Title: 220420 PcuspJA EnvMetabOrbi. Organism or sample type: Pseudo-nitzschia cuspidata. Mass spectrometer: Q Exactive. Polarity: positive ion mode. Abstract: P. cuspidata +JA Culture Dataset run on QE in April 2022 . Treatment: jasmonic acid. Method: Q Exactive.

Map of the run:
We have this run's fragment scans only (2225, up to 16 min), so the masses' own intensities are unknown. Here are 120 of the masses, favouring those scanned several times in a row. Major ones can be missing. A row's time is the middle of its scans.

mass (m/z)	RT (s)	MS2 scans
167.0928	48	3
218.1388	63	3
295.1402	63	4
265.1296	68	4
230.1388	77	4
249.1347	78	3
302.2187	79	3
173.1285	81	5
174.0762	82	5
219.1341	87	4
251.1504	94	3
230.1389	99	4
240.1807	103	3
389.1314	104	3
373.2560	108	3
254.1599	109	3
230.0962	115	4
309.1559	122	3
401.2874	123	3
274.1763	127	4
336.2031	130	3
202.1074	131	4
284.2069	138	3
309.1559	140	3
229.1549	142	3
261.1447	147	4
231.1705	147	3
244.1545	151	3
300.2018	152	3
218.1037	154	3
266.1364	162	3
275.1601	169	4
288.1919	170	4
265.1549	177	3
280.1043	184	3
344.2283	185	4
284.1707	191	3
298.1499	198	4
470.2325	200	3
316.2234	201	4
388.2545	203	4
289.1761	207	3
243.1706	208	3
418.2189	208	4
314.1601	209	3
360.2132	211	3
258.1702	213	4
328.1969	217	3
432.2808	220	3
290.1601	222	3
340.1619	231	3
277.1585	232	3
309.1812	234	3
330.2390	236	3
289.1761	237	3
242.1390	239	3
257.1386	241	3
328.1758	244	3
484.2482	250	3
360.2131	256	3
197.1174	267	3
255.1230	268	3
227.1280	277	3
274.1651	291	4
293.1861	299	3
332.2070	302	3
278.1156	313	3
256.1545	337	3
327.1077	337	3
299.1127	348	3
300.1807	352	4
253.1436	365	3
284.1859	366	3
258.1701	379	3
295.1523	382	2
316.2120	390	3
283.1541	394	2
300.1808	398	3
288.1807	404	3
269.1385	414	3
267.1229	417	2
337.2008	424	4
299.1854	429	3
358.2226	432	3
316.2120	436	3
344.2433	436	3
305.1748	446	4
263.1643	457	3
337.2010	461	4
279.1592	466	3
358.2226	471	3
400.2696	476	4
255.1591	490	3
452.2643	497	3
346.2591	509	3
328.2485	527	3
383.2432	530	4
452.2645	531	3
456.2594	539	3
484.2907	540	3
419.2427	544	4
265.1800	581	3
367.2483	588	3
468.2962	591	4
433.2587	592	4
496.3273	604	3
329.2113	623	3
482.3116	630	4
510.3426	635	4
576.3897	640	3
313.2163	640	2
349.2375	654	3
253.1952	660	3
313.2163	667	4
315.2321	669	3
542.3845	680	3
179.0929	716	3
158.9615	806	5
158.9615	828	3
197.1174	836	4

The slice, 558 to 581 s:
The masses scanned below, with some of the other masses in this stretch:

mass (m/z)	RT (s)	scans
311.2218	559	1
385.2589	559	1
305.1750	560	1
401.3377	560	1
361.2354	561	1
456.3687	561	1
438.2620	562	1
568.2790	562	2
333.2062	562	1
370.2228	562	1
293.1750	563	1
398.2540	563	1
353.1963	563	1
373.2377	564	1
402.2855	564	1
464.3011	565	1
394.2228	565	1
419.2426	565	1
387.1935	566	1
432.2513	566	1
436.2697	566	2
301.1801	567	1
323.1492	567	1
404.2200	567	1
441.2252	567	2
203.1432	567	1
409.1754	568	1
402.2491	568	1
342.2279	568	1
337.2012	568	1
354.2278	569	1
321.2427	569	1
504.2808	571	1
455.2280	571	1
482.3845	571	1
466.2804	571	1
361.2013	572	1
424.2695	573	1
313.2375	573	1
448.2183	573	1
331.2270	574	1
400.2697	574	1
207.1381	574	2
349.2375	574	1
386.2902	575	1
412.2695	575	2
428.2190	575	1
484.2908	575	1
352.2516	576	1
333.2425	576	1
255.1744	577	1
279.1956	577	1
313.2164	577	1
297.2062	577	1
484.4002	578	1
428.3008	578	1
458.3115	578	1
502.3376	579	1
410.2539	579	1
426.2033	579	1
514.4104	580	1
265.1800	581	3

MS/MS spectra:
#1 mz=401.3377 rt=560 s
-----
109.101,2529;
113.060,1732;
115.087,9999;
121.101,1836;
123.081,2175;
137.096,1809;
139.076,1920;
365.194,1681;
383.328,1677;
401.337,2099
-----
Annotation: Ion formula probably C22H45N2O4+. (p = 0.57).
Fragment ions:
  109.101 = C8H13+
  113.060 = C6H9O2+
  115.087 = C5H11N2O+
  137.096 = C9H13O+
  139.076 = C8H11O2+
  383.328 = C22H43N2O3+ (loss of H2O)
  401.337 = precursor

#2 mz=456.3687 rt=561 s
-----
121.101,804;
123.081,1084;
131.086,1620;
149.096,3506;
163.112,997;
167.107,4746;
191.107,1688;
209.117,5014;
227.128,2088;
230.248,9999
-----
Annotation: Ion formula probably C26H50NO5+. (p = 0.61).
Fragment ions:
  149.096 = C10H13O+
  163.112 = C11H15O+
  167.107 = C10H15O2+
  191.107 = C12H15O2+
  209.117 = C12H17O3+
  227.128 = C12H19O4+
  230.248 = C14H32NO+

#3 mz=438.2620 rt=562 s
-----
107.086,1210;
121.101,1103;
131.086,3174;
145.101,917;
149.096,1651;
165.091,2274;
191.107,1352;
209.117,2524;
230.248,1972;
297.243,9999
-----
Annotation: Fragments are those of a lysophosphatidylethanolamine. Mass fits LPE 15:1, C20H40NO7P, as [M+H]+. The chain is known only by its carbons and double bonds.
Fragment ions:
  107.086 = C8H11+
  145.101 = C11H13+
  149.096 = C10H13O+
  165.091 = C10H13O2+
  191.107 = C12H15O2+
  209.117 = C12H17O3+
  230.248 = C14H32NO+
  297.243 = C18H33O3+

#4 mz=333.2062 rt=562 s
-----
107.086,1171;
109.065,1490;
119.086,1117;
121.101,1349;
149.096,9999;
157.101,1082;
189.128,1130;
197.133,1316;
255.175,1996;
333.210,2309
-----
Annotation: Composition C20H29O4+; not identified further. (p = 1.00).
Fragment ions:
  107.086 = C8H11+
  109.065 = C7H9O+
  119.086 = C9H11+
  149.096 = C10H13O+
  157.101 = C12H13+
  189.128 = C13H17O+
  197.133 = C15H17+
  255.175 = C18H23O+ (loss of C2H6O3)
  333.210 = precursor

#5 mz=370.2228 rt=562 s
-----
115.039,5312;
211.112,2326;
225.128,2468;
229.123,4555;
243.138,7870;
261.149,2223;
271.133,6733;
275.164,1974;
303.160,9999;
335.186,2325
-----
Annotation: Likely formula C19H28O6 ([M+NH4]+, ion C19H32NO6+). (p = 0.99).
Fragment ions:
  115.039 = C5H7O3+
  225.128 = C16H17O+
  243.138 = C16H19O2+
  261.149 = C16H21O3+
  271.133 = C17H19O3+
  275.164 = C17H23O3+
  303.160 = C18H23O4+
  335.186 = C19H27O5+ (loss of H2O + NH3)

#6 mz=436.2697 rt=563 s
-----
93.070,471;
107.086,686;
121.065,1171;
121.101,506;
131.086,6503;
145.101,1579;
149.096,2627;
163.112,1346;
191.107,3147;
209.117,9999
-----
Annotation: Composition C24H38NO6+; not identified further. (p = 0.99).
Fragment ions:
  93.070 = C7H9+
  107.086 = C8H11+
  121.065 = C8H9O+
  145.101 = C11H13+
  149.096 = C10H13O+
  163.112 = C11H15O+
  191.107 = C12H15O2+
  209.117 = C12H17O3+

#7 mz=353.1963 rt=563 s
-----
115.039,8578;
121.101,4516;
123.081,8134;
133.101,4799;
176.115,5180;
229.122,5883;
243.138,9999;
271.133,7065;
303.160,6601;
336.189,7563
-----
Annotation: Appears at about the same time as scan 5, and the two masses fit one molecule, C19H28O6, as [M+NH4]+ there and [M+H]+ here. That would make the ion C19H29O6+.
Fragment ions:
  115.039 = C5H7O3+
  243.138 = C16H19O2+
  271.133 = C17H19O3+
  303.160 = C18H23O4+

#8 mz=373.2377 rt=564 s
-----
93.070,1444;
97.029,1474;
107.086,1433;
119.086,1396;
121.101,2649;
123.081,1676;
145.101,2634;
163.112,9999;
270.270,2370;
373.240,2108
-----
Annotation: Composition C23H33O4+; not identified further. (p = 1.00).
Fragment ions:
  93.070 = C7H9+
  97.029 = C5H5O2+
  107.086 = C8H11+
  119.086 = C9H11+
  145.101 = C11H13+
  163.112 = C11H15O+
  373.240 = precursor
Candidates for C23H32O4 [M+H]+, with the chance of each:
  Prorenoate, CC12CCC(=O)C=C1C1CC1C1C2CCC2(C)C1CCC2(O)CCC(=O)O 0.12
  none of these 0.88

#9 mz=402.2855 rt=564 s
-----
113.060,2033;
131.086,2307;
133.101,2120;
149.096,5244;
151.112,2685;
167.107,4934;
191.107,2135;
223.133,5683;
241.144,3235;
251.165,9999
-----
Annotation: Ion formula probably C21H40NO6+. This ion alone may not settle the call. (p = 0.80).
Fragment ions:
  113.060 = C6H9O2+
  149.096 = C10H13O+
  151.112 = C10H15O+
  167.107 = C10H15O2+
  191.107 = C12H15O2+
  241.144 = C13H21O4+

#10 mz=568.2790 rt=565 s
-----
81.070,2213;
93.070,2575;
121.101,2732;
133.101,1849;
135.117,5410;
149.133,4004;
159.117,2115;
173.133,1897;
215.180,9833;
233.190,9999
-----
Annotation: Tentatively the lipid SQMG 16:3 (C25H42O11S, [M+NH4]+). (p = 0.73).
Fragment ions:
  81.070 = C6H9+
  93.070 = C7H9+
  135.117 = C10H15+
  149.133 = C11H17+
  159.117 = C12H15+
  173.133 = C13H17+
  215.180 = C16H23+
  233.190 = C16H25O+

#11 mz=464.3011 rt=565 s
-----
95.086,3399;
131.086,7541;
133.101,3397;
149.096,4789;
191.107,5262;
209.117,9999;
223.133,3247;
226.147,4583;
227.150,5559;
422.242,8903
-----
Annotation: Ion formula probably C26H42NO6+. (p = 0.59).
Fragment ions:
  95.086 = C7H11+
  149.096 = C10H13O+
  191.107 = C12H15O2+
  209.117 = C12H17O3+
  223.133 = C13H19O3+

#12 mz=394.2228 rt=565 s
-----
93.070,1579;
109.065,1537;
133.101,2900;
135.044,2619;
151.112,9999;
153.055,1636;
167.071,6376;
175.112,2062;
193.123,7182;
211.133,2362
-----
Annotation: Likely formula C21H28O6 ([M+NH4]+, ion C21H32NO6+). (p = 1.00).
Fragment ions:
  93.070 = C7H9+
  109.065 = C7H9O+
  135.044 = C8H7O2+
  151.112 = C10H15O+
  153.055 = C8H9O3+
  167.071 = C9H11O3+
  175.112 = C12H15O+
  193.123 = C12H17O2+
  211.133 = C12H19O3+

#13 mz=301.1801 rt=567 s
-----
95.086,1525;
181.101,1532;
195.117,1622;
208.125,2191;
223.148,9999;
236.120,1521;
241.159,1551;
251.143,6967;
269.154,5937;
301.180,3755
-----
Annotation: Composition C19H25O3+; not identified further. (p = 1.00).
Fragment ions:
  95.086 = C7H11+
  181.101 = C14H13+
  195.117 = C15H15+
  208.125 = C16H16+•
  223.148 = C17H19+ (loss of C2H6O3)
  236.120 = C17H16O+•
  241.159 = C17H21O+ (loss of C2H4O2)
  251.143 = C18H19O+
  269.154 = C18H21O2+ (loss of CH4O)
  301.180 = precursor

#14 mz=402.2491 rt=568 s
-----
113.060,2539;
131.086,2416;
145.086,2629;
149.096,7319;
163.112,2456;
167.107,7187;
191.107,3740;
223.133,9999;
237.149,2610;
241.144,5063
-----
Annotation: Likely formula C20H32O7 ([M+NH4]+, ion C20H36NO7+). (p = 0.99).
Fragment ions:
  113.060 = C6H9O2+
  145.086 = C7H13O3+
  149.096 = C10H13O+
  163.112 = C11H15O+
  167.107 = C10H15O2+
  191.107 = C12H15O2+
  223.133 = C13H19O3+
  237.149 = C14H21O3+
  241.144 = C13H21O4+

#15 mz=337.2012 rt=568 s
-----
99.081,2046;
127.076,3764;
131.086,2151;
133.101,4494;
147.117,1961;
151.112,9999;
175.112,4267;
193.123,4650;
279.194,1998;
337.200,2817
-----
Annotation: Composition C19H29O5+; not identified further. (p = 0.95).
Fragment ions:
  99.081 = C6H11O+
  127.076 = C7H11O2+
  147.117 = C11H15+
  151.112 = C10H15O+
  175.112 = C12H15O+
  193.123 = C12H17O2+
  337.200 = precursor

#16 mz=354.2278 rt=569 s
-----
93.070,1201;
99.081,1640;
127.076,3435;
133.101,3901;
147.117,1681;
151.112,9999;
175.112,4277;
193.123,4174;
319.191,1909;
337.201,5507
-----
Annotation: Likely formula C19H28O5 ([M+NH4]+, ion C19H32NO5+). (p = 0.99).
Fragment ions:
  93.070 = C7H9+
  99.081 = C6H11O+
  127.076 = C7H11O2+
  147.117 = C11H15+
  151.112 = C10H15O+
  175.112 = C12H15O+
  193.123 = C12H17O2+
  319.191 = C19H27O4+ (loss of H2O + NH3)
  337.201 = C19H29O5+ (loss of NH3)
Candidates for C19H28O5 [M+NH4]+, with the chance of each:
  Lasiojasmonate A, CCC=CCC1C(=O)CCC1CC(=O)OCC1C(C)OC(=O)C1C 0.42
  CCC=CCC1CC(=O)CC1CC(=O)OCC1C(C)OC(=O)C1C 0.15
  none of these 0.43

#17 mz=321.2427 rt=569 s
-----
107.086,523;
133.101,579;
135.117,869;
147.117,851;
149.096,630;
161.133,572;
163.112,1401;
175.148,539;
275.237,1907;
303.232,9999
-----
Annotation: Likely formula C20H32O3 ([M+H]+, ion C20H33O3+). (p = 0.90).
Fragment ions:
  107.086 = C8H11+
  135.117 = C10H15+
  147.117 = C11H15+
  149.096 = C10H13O+
  161.133 = C12H17+
  163.112 = C11H15O+
  175.148 = C13H19+
  275.237 = C19H31O+ (loss of CH2O2)
  303.232 = C20H31O2+ (loss of H2O)
Candidates for C20H32O3 [M+H]+, with the chance of each:
  12,15-Epoxy-13,14-dimethyloctadeca-12,14,16-trienoic acid, CC=Cc1oc(CCCCCCCCCCC(=O)O)c(C)c1C 0.44
  6-Oxocativic acid, CC1=CC(=O)C2C(C)(C)CCCC2(C)C1CCC(C)CC(=O)O 0.06
  none of these 0.50

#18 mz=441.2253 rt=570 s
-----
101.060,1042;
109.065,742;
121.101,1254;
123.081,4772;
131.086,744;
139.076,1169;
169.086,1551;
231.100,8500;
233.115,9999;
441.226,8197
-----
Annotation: Likely formula C24H34O6 ([M+Na]+, ion C24H34NaO6+). (p = 0.75).
Fragment ions:
  101.060 = C5H9O2+
  109.065 = C7H9O+
  139.076 = C8H11O2+
  169.086 = C9H13O3+
  231.100 = C12H16NaO3+
  233.115 = C12H18NaO3+
  441.226 = precursor

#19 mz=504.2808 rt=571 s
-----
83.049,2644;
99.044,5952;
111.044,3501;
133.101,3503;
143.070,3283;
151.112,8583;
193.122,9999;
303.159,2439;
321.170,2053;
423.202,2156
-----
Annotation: Likely formula C24H38O10 ([M+NH4]+, ion C24H42NO10+). (p = 0.97).
Fragment ions:
  83.049 = C5H7O+
  99.044 = C5H7O2+
  111.044 = C6H7O2+
  143.070 = C7H11O3+
  151.112 = C10H15O+
  193.122 = C12H17O2+
  423.202 = C22H31O8+

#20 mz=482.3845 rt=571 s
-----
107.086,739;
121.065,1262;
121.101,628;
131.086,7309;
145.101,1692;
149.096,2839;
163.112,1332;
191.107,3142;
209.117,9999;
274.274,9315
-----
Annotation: Formula only (level 4): ion C28H52NO5+; adduct uncertain.
Fragment ions:
  107.086 = C8H11+
  121.065 = C8H9O+
  145.101 = C11H13+
  149.096 = C10H13O+
  163.112 = C11H15O+
  191.107 = C12H15O2+
  209.117 = C12H17O3+
  274.274 = C16H36NO2+

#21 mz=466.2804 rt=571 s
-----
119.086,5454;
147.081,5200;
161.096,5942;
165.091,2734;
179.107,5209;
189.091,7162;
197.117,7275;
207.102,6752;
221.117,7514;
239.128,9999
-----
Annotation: Likely formula C25H36O7 ([M+NH4]+, ion C25H40NO7+). (p = 0.97).
Fragment ions:
  119.086 = C9H11+
  147.081 = C10H11O+
  161.096 = C11H13O+
  165.091 = C10H13O2+
  179.107 = C11H15O2+
  189.091 = C12H13O2+
  197.117 = C11H17O3+
  207.102 = C12H15O3+
  221.117 = C13H17O3+
  239.128 = C13H19O4+

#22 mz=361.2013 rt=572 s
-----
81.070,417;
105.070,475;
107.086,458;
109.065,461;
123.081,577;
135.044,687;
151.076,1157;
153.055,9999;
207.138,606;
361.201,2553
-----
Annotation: Composition C21H29O5+; not identified further. (p = 1.00).
Fragment ions:
  81.070 = C6H9+
  105.070 = C8H9+
  107.086 = C8H11+
  109.065 = C7H9O+
  135.044 = C8H7O2+
  151.076 = C9H11O2+
  153.055 = C8H9O3+
  207.138 = C13H19O2+
  361.201 = precursor

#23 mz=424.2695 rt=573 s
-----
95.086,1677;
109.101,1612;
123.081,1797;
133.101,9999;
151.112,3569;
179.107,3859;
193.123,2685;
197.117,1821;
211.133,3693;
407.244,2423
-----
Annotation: Likely formula C23H34O6 ([M+NH4]+, ion C23H38NO6+). (p = 0.99).
Fragment ions:
  95.086 = C7H11+
  109.101 = C8H13+
  151.112 = C10H15O+
  179.107 = C11H15O2+
  193.123 = C12H17O2+
  197.117 = C11H17O3+
  211.133 = C12H19O3+
  407.244 = C23H35O6+ (loss of NH3)

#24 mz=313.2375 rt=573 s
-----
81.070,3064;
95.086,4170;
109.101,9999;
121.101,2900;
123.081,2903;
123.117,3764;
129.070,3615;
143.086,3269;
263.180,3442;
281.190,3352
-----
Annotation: Likely formula C18H32O4 ([M+H]+, ion C18H33O4+). (p = 0.84).
Fragment ions:
  81.070 = C6H9+
  95.086 = C7H11+
  109.101 = C8H13+
  123.117 = C9H15+
  129.070 = C10H9+
  143.086 = C11H11+

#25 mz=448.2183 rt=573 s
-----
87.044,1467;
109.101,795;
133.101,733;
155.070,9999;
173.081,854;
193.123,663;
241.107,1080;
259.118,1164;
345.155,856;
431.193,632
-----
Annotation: Likely formula C20H30O10 ([M+NH4]+, ion C20H34NO10+). (p = 0.94).
Fragment ions:
  87.044 = C4H7O2+
  109.101 = C8H13+
  155.070 = C8H11O3+
  173.081 = C8H13O4+
  193.123 = C12H17O2+
  241.107 = C12H17O5+
  259.118 = C12H19O6+
  345.155 = C16H25O8+
Candidates for C20H30O10 [M+NH4]+, with the chance of each:
  CC1CC(=O)OC(C)CC(=O)OC(C)CC(=O)OC(C)CC(=O)OC(C)CC(=O)O1 0.47
  none of these 0.53

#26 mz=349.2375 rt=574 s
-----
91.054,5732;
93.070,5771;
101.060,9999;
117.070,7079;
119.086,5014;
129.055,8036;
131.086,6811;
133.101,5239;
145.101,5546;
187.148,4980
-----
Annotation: Composition C21H33O4+; not identified further. (p = 1.00).
Fragment ions:
  91.054 = C7H7+
  93.070 = C7H9+
  101.060 = C5H9O2+
  117.070 = C9H9+
  119.086 = C9H11+
  129.055 = C6H9O3+
  145.101 = C11H13+
  187.148 = C14H19+

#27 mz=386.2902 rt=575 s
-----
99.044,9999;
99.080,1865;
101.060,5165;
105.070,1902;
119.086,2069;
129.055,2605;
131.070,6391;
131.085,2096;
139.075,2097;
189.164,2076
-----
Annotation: Likely formula C21H36O5 ([M+NH4]+, ion C21H40NO5+). (p = 0.93).
Fragment ions:
  99.044 = C5H7O2+
  99.080 = C6H11O+
  101.060 = C5H9O2+
  105.070 = C8H9+
  119.086 = C9H11+
  129.055 = C6H9O3+
  131.070 = C6H11O3+
  139.075 = C8H11O2+
  189.164 = C14H21+

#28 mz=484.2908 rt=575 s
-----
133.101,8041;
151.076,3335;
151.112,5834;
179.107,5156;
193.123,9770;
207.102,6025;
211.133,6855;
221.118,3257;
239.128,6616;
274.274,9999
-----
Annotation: Composition C25H42NO8+; not identified further. (p = 0.98).
Fragment ions:
  151.076 = C9H11O2+
  151.112 = C10H15O+
  179.107 = C11H15O2+
  193.123 = C12H17O2+
  207.102 = C12H15O3+
  211.133 = C12H19O3+
  221.118 = C13H17O3+
  239.128 = C13H19O4+
  274.274 = C16H36NO2+

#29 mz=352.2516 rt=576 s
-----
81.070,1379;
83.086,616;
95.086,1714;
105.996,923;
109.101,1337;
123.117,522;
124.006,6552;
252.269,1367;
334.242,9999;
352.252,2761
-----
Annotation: Likely formula C17H37NO4S ([M+H]+, ion C17H38NO4S+). (p = 0.98).
Fragment ions:
  81.070 = C6H9+
  83.086 = C6H11+
  95.086 = C7H11+
  105.996 = C2H4NO2S+
  109.101 = C8H13+
  123.117 = C9H15+
  124.006 = C2H6NO3S+
  252.269 = C17H34N+
  334.242 = C17H36NO3S+ (loss of H2O)
  352.252 = precursor

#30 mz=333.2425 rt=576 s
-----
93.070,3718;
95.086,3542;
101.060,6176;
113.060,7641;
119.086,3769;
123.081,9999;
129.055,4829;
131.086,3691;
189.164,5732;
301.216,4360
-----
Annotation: Appears at about the same time as scan 27, and the two masses fit one molecule, C21H36O5, as [M+NH4]+ there and [M+H-2H2O]+ here. The ion is then C21H33O3+.
Fragment ions:
  93.070 = C7H9+
  95.086 = C7H11+
  101.060 = C5H9O2+
  113.060 = C6H9O2+
  119.086 = C9H11+
  129.055 = C6H9O3+
  189.164 = C14H21+
  301.216 = C20H29O2+ (loss of CH4O)

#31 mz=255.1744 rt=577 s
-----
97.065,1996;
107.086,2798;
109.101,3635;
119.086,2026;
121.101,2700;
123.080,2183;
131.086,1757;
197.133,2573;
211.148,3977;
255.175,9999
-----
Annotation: Composition C18H23O+; not identified further. (p = 1.00).
Fragment ions:
  97.065 = C6H9O+
  107.086 = C8H11+
  109.101 = C8H13+
  119.086 = C9H11+
  197.133 = C15H17+ (loss of C3H6O)
  211.148 = C16H19+ (loss of C2H4O)
  255.175 = precursor

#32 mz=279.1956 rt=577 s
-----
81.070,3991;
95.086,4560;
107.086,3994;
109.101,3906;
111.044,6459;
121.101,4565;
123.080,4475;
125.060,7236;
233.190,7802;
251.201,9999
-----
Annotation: Composition C17H27O3+; not identified further. (p = 0.96).
Fragment ions:
  81.070 = C6H9+
  95.086 = C7H11+
  107.086 = C8H11+
  109.101 = C8H13+
  111.044 = C6H7O2+
  125.060 = C7H9O2+
  233.190 = C16H25O+ (loss of CH2O2)
  251.201 = C16H27O2+ (loss of CO)

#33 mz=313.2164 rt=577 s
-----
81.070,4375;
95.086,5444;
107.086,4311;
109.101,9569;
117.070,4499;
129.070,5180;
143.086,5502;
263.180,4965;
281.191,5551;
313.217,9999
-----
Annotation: Composition C21H29O2+; not identified further. (p = 1.00).
Fragment ions:
  81.070 = C6H9+
  95.086 = C7H11+
  107.086 = C8H11+
  109.101 = C8H13+
  117.070 = C9H9+
  129.070 = C10H9+
  143.086 = C11H11+
  263.180 = C20H23+
  281.191 = C20H25O+ (loss of CH4O)
  313.217 = precursor

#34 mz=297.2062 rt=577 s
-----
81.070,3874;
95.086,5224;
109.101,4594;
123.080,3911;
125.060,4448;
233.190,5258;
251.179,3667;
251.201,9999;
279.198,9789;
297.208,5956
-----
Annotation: Composition C17H29O4+; not identified further. (p = 0.99).
Fragment ions:
  81.070 = C6H9+
  95.086 = C7H11+
  109.101 = C8H13+
  125.060 = C7H9O2+
  233.190 = C16H25O+ (loss of CH2O2 + H2O)
  251.201 = C16H27O2+ (loss of CH2O2)
  297.208 = precursor

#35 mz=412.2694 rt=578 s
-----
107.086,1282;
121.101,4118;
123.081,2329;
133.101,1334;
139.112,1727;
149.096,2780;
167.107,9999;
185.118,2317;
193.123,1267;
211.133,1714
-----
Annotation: Composition C22H38NO6+; not identified further. (p = 1.00).
Fragment ions:
  107.086 = C8H11+
  139.112 = C9H15O+
  149.096 = C10H13O+
  167.107 = C10H15O2+
  185.118 = C10H17O3+
  193.123 = C12H17O2+
  211.133 = C12H19O3+

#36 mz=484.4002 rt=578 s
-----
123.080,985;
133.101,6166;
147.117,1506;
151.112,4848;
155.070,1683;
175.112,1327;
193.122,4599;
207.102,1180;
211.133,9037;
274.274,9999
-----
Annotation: Ion formula probably C28H54NO5+. (p = 0.80).
Fragment ions:
  147.117 = C11H15+
  151.112 = C10H15O+
  155.070 = C8H11O3+
  175.112 = C12H15O+
  193.122 = C12H17O2+
  207.102 = C12H15O3+
  211.133 = C12H19O3+
  274.274 = C16H36NO2+

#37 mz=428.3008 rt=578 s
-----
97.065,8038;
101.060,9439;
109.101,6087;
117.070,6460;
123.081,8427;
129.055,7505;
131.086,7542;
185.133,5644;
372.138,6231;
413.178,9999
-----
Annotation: Likely formula C23H38O6 ([M+NH4]+, ion C23H42NO6+). (p = 0.90).
Fragment ions:
  97.065 = C6H9O+
  101.060 = C5H9O2+
  109.101 = C8H13+
  117.070 = C9H9+
  129.055 = C6H9O3+
  185.133 = C14H17+

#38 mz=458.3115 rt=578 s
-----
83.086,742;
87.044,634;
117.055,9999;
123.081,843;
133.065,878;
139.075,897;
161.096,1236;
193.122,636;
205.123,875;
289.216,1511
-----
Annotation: Likely formula C24H40O7 ([M+NH4]+, ion C24H44NO7+). (p = 0.94).
Fragment ions:
  83.086 = C6H11+
  87.044 = C4H7O2+
  117.055 = C5H9O3+
  133.065 = C9H9O+
  139.075 = C8H11O2+
  161.096 = C11H13O+
  193.122 = C12H17O2+
  205.123 = C13H17O2+

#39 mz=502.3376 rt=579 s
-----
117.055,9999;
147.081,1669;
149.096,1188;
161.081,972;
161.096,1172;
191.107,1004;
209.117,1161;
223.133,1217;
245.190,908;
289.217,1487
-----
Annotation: Likely formula C26H44O8 ([M+NH4]+, ion C26H48NO8+). (p = 0.96).
Fragment ions:
  117.055 = C5H9O3+
  147.081 = C10H11O+
  149.096 = C10H13O+
  161.081 = C7H13O4+
  161.096 = C11H13O+
  191.107 = C12H15O2+
  209.117 = C12H17O3+
  223.133 = C13H19O3+
  245.190 = C17H25O+

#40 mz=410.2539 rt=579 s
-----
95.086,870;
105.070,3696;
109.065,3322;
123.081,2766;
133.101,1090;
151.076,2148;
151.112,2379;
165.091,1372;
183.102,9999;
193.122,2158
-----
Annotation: Likely formula C22H32O6 ([M+NH4]+, ion C22H36NO6+). (p = 0.99).
Fragment ions:
  95.086 = C7H11+
  105.070 = C8H9+
  109.065 = C7H9O+
  151.076 = C9H11O2+
  151.112 = C10H15O+
  165.091 = C10H13O2+
  183.102 = C10H15O3+
  193.122 = C12H17O2+

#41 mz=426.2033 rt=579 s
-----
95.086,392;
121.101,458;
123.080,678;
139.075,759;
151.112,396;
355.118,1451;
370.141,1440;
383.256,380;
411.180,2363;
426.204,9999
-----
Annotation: Precursor loses C4H8 to 370.141. Low-mass fragments fit 151.112 C10H15O+, 139.075 C8H11O2+, 95.086 C7H11+. Formula candidates: C23H28N3O5+ 0.16.

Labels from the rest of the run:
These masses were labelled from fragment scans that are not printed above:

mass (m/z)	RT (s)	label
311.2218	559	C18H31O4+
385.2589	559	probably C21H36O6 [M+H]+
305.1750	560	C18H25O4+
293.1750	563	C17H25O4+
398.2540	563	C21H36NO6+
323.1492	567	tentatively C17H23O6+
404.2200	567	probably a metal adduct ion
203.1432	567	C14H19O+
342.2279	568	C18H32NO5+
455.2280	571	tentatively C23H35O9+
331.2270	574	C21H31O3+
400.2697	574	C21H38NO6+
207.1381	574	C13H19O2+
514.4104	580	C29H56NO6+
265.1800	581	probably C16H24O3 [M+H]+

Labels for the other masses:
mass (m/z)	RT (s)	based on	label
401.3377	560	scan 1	tentatively C22H45N2O4+
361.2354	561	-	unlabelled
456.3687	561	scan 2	tentatively C26H50NO5+
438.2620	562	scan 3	LPE 15:1, C20H40NO7P [M+H]+
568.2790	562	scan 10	tentatively SQMG 16:3, C25H42O11S [M+NH4]+
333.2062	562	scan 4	C20H29O4+
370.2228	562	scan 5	probably C19H28O6 [M+NH4]+
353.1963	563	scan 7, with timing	probably [M+H]+ of the molecule that gives 370.2228 (C19H28O6)
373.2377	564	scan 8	C23H33O4+
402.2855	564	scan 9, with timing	probably [M+NH4]+ of the molecule that gives 385.2589 (C21H36O6)
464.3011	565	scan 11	tentatively C26H42NO6+
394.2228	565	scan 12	probably C21H28O6 [M+NH4]+
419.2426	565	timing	probably [M+H]+ of the molecule that gives 441.2252 (C24H34O6)
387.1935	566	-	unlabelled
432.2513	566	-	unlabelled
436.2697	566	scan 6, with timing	probably [M+NH4]+ of the molecule that gives 441.2252 (C24H34O6)
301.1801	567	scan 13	C19H25O3+
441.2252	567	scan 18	probably C24H34O6 [M+Na]+
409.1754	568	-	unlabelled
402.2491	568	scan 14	probably C20H32O7 [M+NH4]+
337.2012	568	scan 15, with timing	probably [M+H]+ of the molecule that gives 354.2278 (C19H28O5)
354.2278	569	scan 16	probably C19H28O5 [M+NH4]+
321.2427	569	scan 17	probably C20H32O3 [M+H]+
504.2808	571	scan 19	probably C24H38O10 [M+NH4]+
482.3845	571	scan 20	C28H52NO5+
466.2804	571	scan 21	probably C25H36O7 [M+NH4]+
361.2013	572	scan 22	C21H29O5+
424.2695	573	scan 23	probably C23H34O6 [M+NH4]+
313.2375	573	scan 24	probably C18H32O4 [M+H]+
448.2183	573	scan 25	probably C20H30O10 [M+NH4]+
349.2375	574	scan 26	C21H33O4+
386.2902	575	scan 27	probably C21H36O5 [M+NH4]+
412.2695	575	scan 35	C22H38NO6+
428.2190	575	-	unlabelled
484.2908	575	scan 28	C25H42NO8+
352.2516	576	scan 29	probably C17H37NO4S [M+H]+
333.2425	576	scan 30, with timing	probably [M+H-2H2O]+ of the molecule that gives 386.2902 (C21H36O5)
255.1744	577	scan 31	C18H23O+
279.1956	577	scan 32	C17H27O3+
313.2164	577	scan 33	C21H29O2+
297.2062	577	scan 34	C17H29O4+
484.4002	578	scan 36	tentatively C28H54NO5+
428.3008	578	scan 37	probably C23H38O6 [M+NH4]+
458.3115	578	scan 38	probably C24H40O7 [M+NH4]+
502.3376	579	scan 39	probably C26H44O8 [M+NH4]+
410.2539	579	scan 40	probably C22H32O6 [M+NH4]+
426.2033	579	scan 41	unlabelled

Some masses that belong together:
- At 559 s, 2 masses probably come from one molecule, C21H36O6: 385.2589 [M+H]+ and 402.2855 [M+NH4]+.
- At 562 s, 2 masses probably come from one molecule, C19H28O6: 370.2228 [M+NH4]+ and 353.1963 [M+H]+.
- At 567 s, 3 masses probably come from one molecule, C24H34O6: 441.2252 [M+Na]+, 419.2426 [M+H]+ and 436.2697 [M+NH4]+.
- At 569 s, 2 masses probably come from one molecule, C19H28O5: 354.2278 [M+NH4]+ and 337.2012 [M+H]+.
- At 575 s, 2 masses probably come from one molecule, C21H36O5: 386.2902 [M+NH4]+ and 333.2425 [M+H-2H2O]+.